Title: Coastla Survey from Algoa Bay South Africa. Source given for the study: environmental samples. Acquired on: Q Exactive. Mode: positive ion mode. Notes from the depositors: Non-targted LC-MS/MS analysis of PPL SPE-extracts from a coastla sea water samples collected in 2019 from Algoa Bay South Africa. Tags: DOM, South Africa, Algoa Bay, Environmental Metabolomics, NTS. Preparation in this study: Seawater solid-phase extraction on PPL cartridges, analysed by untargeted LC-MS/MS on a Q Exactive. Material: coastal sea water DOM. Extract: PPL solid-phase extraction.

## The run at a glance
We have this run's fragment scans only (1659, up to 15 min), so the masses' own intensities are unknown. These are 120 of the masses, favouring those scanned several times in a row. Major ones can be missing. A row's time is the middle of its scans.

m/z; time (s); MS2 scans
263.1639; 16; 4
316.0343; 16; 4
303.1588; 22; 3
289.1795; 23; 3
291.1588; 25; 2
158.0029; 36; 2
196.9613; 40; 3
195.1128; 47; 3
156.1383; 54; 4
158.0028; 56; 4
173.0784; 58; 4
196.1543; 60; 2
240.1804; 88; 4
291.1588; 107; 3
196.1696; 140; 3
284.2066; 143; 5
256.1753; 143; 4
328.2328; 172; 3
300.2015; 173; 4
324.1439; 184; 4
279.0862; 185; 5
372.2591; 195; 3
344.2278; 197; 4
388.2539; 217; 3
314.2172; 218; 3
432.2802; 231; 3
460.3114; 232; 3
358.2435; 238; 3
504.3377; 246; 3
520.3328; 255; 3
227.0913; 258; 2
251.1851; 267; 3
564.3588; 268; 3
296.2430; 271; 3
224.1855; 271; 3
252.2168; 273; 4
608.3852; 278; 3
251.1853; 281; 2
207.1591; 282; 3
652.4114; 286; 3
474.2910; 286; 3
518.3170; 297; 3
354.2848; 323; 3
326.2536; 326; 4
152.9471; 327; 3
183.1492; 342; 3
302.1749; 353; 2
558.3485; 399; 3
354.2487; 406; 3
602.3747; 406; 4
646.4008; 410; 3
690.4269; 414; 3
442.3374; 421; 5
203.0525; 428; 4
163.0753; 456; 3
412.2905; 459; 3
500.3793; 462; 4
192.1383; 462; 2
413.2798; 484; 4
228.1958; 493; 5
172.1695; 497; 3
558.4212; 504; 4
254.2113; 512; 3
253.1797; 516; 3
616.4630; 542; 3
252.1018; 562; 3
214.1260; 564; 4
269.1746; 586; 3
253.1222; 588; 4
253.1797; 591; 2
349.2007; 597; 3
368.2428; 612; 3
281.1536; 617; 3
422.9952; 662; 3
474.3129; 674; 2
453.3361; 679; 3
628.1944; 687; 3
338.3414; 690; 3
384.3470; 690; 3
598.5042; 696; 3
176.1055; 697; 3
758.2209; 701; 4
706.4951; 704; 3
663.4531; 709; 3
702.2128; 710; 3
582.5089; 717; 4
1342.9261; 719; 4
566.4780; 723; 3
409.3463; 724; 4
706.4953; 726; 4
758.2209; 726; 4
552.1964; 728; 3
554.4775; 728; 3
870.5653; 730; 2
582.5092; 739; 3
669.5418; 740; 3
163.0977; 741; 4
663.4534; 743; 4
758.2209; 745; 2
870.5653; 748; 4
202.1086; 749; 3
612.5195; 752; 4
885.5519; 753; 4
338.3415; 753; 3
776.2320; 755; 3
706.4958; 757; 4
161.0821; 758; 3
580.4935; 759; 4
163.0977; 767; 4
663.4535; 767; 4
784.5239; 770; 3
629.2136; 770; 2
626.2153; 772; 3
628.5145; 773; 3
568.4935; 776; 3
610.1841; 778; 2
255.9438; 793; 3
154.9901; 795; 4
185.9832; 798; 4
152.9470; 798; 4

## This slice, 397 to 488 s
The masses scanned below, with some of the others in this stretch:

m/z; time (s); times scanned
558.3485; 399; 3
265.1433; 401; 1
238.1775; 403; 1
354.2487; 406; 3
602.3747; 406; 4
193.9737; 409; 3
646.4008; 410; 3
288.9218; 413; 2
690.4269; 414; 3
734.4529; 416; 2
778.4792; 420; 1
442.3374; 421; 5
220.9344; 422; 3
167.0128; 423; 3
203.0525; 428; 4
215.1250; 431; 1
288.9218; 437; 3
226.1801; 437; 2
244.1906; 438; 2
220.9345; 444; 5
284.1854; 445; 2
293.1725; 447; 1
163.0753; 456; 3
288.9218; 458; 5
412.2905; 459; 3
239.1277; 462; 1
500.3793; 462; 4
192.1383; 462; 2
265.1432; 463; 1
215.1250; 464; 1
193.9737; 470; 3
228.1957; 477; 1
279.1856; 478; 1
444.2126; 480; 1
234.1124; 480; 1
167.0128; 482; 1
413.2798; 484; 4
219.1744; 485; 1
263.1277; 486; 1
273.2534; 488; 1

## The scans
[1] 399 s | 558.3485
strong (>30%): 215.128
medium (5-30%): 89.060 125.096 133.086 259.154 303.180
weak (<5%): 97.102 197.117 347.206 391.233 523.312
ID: Likely formula C25H48O12 ([M+NH4]+, ion C25H52NO12+).
Structure candidates for C25H48O12 [M+NH4]+, most likely first: O=C(O)CCCCCCCC(=O)OCCOCCOCCOCCOCCOCCOCCOCCO (in silico) (0.13); O=C(CCCCCCCC(=O)OCCOCCOCCOCCO)OCCOCCOCCOCCO (in silico) (0.09); other (0.78)

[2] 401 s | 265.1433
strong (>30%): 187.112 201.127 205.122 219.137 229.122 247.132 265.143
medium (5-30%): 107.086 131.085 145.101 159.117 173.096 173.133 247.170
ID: Neutral losses: 2 H2O to 229.122, C2H4O2 to 205.122, CH2O2 + H2O to 201.127. Composition C15H21O4+; not identified further.
Structure candidates, most likely first: artemisinin, CC1CCC2C(C)C(=O)OC3OC4(C)CCC1C32OO4 as [M+H-H2O]+ (0.27); C=C1C(=O)OC2CC(C)C3CC(=O)OCC3(C)CC12 as [M+H]+ (0.05); other (0.68)

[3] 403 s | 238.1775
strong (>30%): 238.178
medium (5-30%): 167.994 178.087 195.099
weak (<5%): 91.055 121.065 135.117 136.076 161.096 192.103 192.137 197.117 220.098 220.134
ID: Neutral losses: C2H6O to 192.137. Composition C12H25NNaO2+; not identified further. This ion alone may not settle the call.

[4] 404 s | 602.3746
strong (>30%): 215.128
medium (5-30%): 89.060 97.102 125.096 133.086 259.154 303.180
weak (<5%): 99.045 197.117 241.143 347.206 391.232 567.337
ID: Likely formula C27H52O13 ([M+NH4]+, ion C27H56NO13+).
Structure candidates for C27H52O13 [M+NH4]+, most likely first: O=C(O)CCCCCCCC(=O)OCCOCCOCCOCCOCCOCCOCCOCCOCCO (in silico) (0.15); O=C(CCCCCCCC(=O)OCCOCCOCCOCCOCCO)OCCOCCOCCOCCO (in silico) (0.07); other (0.78)

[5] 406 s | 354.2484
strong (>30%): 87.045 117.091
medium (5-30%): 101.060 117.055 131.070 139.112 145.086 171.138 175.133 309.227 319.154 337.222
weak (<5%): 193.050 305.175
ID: Likely formula C16H32O7 ([M+NH4]+, ion C16H36NO7+).
Structure candidates for C16H32O7 [M+NH4]+, most likely first: CC(O)COC(C)COC(C)COC(C)COC(C)COC=O (in silico) (0.08); O=COCCCOCCCOCCCOCCCOCCCO (in silico) (0.06); other (0.86)

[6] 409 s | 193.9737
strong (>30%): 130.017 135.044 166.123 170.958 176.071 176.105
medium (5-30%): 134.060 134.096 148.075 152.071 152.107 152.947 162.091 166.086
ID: Not annotated.

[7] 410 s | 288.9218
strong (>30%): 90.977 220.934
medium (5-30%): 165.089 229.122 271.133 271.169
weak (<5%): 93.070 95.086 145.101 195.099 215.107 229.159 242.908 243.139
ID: Likely inorganic or metal-containing ion. This scan alone may not settle the call.

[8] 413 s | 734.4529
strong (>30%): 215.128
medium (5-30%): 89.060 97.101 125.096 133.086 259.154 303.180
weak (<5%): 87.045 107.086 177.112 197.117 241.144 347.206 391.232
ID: Likely formula C33H64O16 ([M+NH4]+, ion C33H68NO16+).

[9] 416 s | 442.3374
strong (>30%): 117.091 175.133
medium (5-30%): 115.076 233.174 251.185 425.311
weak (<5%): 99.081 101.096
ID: Neutral losses: NH3 to 425.311. Likely PPG (7), CC(O)COC(C)COC(C)COC(C)COC(C)COC(C)COC(C)CO (C21H44O8, [M+NH4]+). Class: Organooxygen compounds.
Structure candidates for C21H44O8 [M+NH4]+, most likely first: PPG (7), CC(O)COC(C)COC(C)COC(C)COC(C)COC(C)COC(C)CO (0.76); CC(O)COCC(C)OCC(C)OCC(C)OCC(C)OCC(C)OCC(C)O (0.04); other (0.20)

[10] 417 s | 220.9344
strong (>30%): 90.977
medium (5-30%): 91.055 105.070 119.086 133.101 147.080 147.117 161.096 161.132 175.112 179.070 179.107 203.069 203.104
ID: Not annotated.

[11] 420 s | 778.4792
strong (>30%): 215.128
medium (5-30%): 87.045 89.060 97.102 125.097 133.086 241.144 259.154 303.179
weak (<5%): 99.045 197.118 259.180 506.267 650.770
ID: Likely formula C35H68O17 ([M+NH4]+, ion C35H72NO17+).
Structure candidates for C35H68O17 [M+NH4]+, most likely first: O=C(O)CCCCCCCC(=O)OCCOCCOCCOCCOCCOCCOCCOCCOCCOCCOCCOCCOCCO (in silico) (0.22); other (0.78)

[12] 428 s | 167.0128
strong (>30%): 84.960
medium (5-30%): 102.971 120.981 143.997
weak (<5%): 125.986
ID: Likely inorganic or metal-containing ion.

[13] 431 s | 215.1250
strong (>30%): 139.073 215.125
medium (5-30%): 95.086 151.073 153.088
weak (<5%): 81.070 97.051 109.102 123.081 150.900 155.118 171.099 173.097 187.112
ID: [M+H]+ of C7H14N6O2; a weak lead is 2-N,4-N-bis(methoxymethyl)-1,3,5-triazine-2,4,6-triamine, COCNc1nc(N)nc(NCOC)n1 or something close to it.

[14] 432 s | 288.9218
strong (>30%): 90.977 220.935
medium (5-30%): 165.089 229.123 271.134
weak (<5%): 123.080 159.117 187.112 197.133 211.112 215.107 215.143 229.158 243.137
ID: Likely inorganic or metal-containing ion. This scan alone may not settle the call.

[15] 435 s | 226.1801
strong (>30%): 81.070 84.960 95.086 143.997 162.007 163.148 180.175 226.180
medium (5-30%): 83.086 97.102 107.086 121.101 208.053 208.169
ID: Neutral losses: H2O to 208.169, CH2O2 to 180.175. Best ion formula, uncertain: C13H24NO2+.

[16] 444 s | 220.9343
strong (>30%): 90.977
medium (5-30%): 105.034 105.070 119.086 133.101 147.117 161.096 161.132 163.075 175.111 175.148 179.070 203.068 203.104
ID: Unknown.

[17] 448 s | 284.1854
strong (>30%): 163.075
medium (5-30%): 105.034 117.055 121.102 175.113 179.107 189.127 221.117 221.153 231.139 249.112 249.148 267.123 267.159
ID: Neutral losses: NH3 to 267.159, H2O + NH3 to 249.148. Best ion formula, uncertain: C15H26NO4+.

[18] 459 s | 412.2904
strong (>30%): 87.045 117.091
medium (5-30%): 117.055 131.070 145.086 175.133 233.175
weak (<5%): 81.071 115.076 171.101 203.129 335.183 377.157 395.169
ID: Likely formula C19H38O8 ([M+NH4]+, ion C19H42NO8+).
Structure candidates for C19H38O8 [M+NH4]+, most likely first: CC(O)COC(C)COC(C)COC(C)COC(C)COC(C)COC=O (in silico) (0.14); CC(COC(C)COC(C)COC(C)COC(C)COC(C)CO)OC=O (in silico) (0.06); other (0.80)

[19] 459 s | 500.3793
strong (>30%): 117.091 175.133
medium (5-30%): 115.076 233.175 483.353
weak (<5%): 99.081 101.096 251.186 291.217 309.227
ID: Likely PPG (8), CC(O)COC(C)COC(C)COC(C)COC(C)COC(C)COC(C)COC(C)CO (C24H50O9, [M+NH4]+). Class: Organooxygen compounds.
Structure candidates for C24H50O9 [M+NH4]+, most likely first: PPG (8), CC(O)COC(C)COC(C)COC(C)COC(C)COC(C)COC(C)COC(C)CO (0.77); OCCCOCCCOCCCOCCCOCCCOCCCOCCCOCCCO (0.05); CC(O)COC(C)COC(C)COC(C)COCC(C)OCC(C)OCC(C)OCC(C)O (0.04); other (0.14)

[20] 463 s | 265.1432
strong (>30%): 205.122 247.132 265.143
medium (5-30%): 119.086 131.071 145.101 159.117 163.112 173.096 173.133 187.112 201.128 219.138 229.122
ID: Neutral losses: H2O to 247.132, CH2O2 to 219.138, C2H4O2 to 205.122, CH2O2 + H2O to 201.128. Composition C15H21O4+; not identified further.
Structure candidates, most likely first: CC(C(=O)O)=C1CCC2(C)CCC(=O)C(C)C2C1=O as [M+H]+ (0.35); artemisinin, CC1CCC2C(C)C(=O)OC3OC4(C)CCC1C32OO4 as [M+H-H2O]+ (0.08); other (0.57)

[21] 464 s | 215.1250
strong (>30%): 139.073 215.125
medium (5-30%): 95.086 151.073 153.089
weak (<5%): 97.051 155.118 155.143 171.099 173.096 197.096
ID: [M+H]+ of C7H14N6O2; a weak lead is 2-N,4-N-bis(methoxymethyl)-1,3,5-triazine-2,4,6-triamine, COCNc1nc(N)nc(NCOC)n1 or something close to it.

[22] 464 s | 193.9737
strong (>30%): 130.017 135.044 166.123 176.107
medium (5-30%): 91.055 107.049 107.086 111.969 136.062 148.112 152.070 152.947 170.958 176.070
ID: Unknown.

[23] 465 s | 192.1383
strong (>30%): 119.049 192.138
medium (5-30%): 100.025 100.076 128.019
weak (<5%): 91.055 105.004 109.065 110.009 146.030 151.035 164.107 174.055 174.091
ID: Composition C12H18NO+; not identified further. Class: Benzene and substituted derivatives.

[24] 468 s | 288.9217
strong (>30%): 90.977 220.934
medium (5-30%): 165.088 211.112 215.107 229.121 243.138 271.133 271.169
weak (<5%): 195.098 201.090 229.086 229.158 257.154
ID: Likely inorganic or metal-containing ion. This scan alone may not settle the call.

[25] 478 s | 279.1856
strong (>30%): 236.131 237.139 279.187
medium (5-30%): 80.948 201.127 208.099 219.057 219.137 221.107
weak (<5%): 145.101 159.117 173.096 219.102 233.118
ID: Neutral losses: C3H6 to 237.139. Likely formula C19H22N2 ([M+H]+, ion C19H23N2+).
Structure candidates for C19H22N2 [M+H]+, most likely first: CCN(c1ccc(-c2cc3ccccc3[nH]2)cc1)C(C)C (in silico) (0.10); other (0.90)

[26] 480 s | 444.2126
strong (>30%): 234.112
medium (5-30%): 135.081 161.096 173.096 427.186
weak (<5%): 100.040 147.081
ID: Likely CC(C)(c1ccc(OCC2CNC(=O)O2)cc1)c1ccc(OCC2CNC(=O)O2)cc1 (C23H26N2O6, [M+NH4]+). Class: Benzene and substituted derivatives.
Structure candidates for C23H26N2O6 [M+NH4]+, most likely first: CC(C)(c1ccc(OCC2CNC(=O)O2)cc1)c1ccc(OCC2CNC(=O)O2)cc1 (0.73); other (0.27)

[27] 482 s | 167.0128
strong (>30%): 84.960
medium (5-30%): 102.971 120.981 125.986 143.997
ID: Likely inorganic or metal-containing ion.

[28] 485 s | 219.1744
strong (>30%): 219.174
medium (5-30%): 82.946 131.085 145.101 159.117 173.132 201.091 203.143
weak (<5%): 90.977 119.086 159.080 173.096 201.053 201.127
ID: Composition C15H23O+; not identified further.
Structure candidates for C15H22O [M+H]+, most likely first: Solavetivone, C=C(C)C1CCC2(C1)C(C)=CC(=O)CC2C (0.07); 5-methyl-10-prop-2-enyltricyclo[6.2.1.02,7]undecan-4-one, C=CCC1CC2CC1C1CC(=O)C(C)CC21 (0.05); other (0.88)

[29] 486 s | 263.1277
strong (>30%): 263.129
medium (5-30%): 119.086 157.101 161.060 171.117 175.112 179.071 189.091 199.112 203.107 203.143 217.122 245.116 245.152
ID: Neutral losses: CH2O2 to 217.122, C2H4O2 to 203.107, CH2O2 + H2O to 199.112. Composition C15H19O4+; not identified further.

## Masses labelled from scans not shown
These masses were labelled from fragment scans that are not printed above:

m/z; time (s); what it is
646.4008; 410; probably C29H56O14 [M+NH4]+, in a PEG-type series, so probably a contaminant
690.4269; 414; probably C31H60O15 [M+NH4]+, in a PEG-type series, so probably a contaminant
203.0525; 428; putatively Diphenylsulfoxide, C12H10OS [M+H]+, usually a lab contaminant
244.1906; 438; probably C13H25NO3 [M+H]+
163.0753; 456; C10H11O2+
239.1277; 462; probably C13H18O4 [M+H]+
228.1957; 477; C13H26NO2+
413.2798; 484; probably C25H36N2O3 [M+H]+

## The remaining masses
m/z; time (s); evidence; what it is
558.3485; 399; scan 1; probably C25H48O12 [M+NH4]+, in a PEG-type series, so probably a contaminant
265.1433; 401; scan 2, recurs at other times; C15H21O4+ (perhaps background, or a peak's tail)
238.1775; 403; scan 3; probably C12H25NNaO2+
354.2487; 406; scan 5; probably C16H32O7 [M+NH4]+
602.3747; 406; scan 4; probably C27H52O13 [M+NH4]+, in a PEG-type series, so probably a contaminant
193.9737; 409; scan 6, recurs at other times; unknown (perhaps background, or a peak's tail)
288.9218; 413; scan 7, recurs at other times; probably an inorganic or metal-containing ion (perhaps background, or a peak's tail)
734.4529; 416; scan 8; probably C33H64O16 [M+NH4]+, in a PEG-type series, so probably a contaminant
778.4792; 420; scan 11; probably C35H68O17 [M+NH4]+, in a PEG-type series, so probably a contaminant
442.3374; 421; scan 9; likely PPG (7), C21H44O8 [M+NH4]+, usually a lab contaminant
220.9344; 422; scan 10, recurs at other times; unknown (perhaps background, or a peak's tail)
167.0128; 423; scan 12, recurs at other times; probably an inorganic or metal-containing ion (perhaps background, or a peak's tail)
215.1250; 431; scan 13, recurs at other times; tentatively 2-N,4-N-bis(methoxymethyl)-1,3,5-triazine-2,4,6-triamine or an isomer, C7H14N6O2 [M+H]+, usually a lab contaminant (perhaps background, or a peak's tail)
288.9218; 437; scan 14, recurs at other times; probably an inorganic or metal-containing ion (perhaps background, or a peak's tail)
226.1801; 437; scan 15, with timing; probably [M+H-H2O]+ of the molecule that gives 244.1906 (C13H25NO3)
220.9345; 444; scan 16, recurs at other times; unknown (perhaps background, or a peak's tail)
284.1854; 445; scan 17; tentatively C15H26NO4+
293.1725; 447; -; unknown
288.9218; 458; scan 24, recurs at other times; probably an inorganic or metal-containing ion (perhaps background, or a peak's tail)
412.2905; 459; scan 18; probably C19H38O8 [M+NH4]+
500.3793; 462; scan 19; likely PPG (8), C24H50O9 [M+NH4]+, usually a lab contaminant
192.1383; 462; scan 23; C12H18NO+
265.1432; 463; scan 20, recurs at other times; C15H21O4+ (perhaps background, or a peak's tail)
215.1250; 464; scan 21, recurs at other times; tentatively 2-N,4-N-bis(methoxymethyl)-1,3,5-triazine-2,4,6-triamine or an isomer, C7H14N6O2 [M+H]+, usually a lab contaminant (perhaps background, or a peak's tail)
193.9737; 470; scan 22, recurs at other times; unknown (perhaps background, or a peak's tail)
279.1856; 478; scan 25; probably C19H22N2 [M+H]+
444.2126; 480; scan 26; likely CC(C)(c1ccc(OCC2CNC(=O)O2)cc1)c1ccc(OCC2CNC(=O)O2)cc1, C23H26N2O6 [M+NH4]+, usually a lab contaminant
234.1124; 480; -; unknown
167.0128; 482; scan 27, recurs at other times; probably an inorganic or metal-containing ion (perhaps background, or a peak's tail)
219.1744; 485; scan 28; C15H23O+
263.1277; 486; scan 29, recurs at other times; C15H19O4+ (perhaps background, or a peak's tail)
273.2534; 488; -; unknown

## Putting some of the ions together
- At 438 s, 2 masses probably come from one molecule, C13H25NO3: 244.1906 [M+H]+ and 226.1801 [M+H-H2O]+.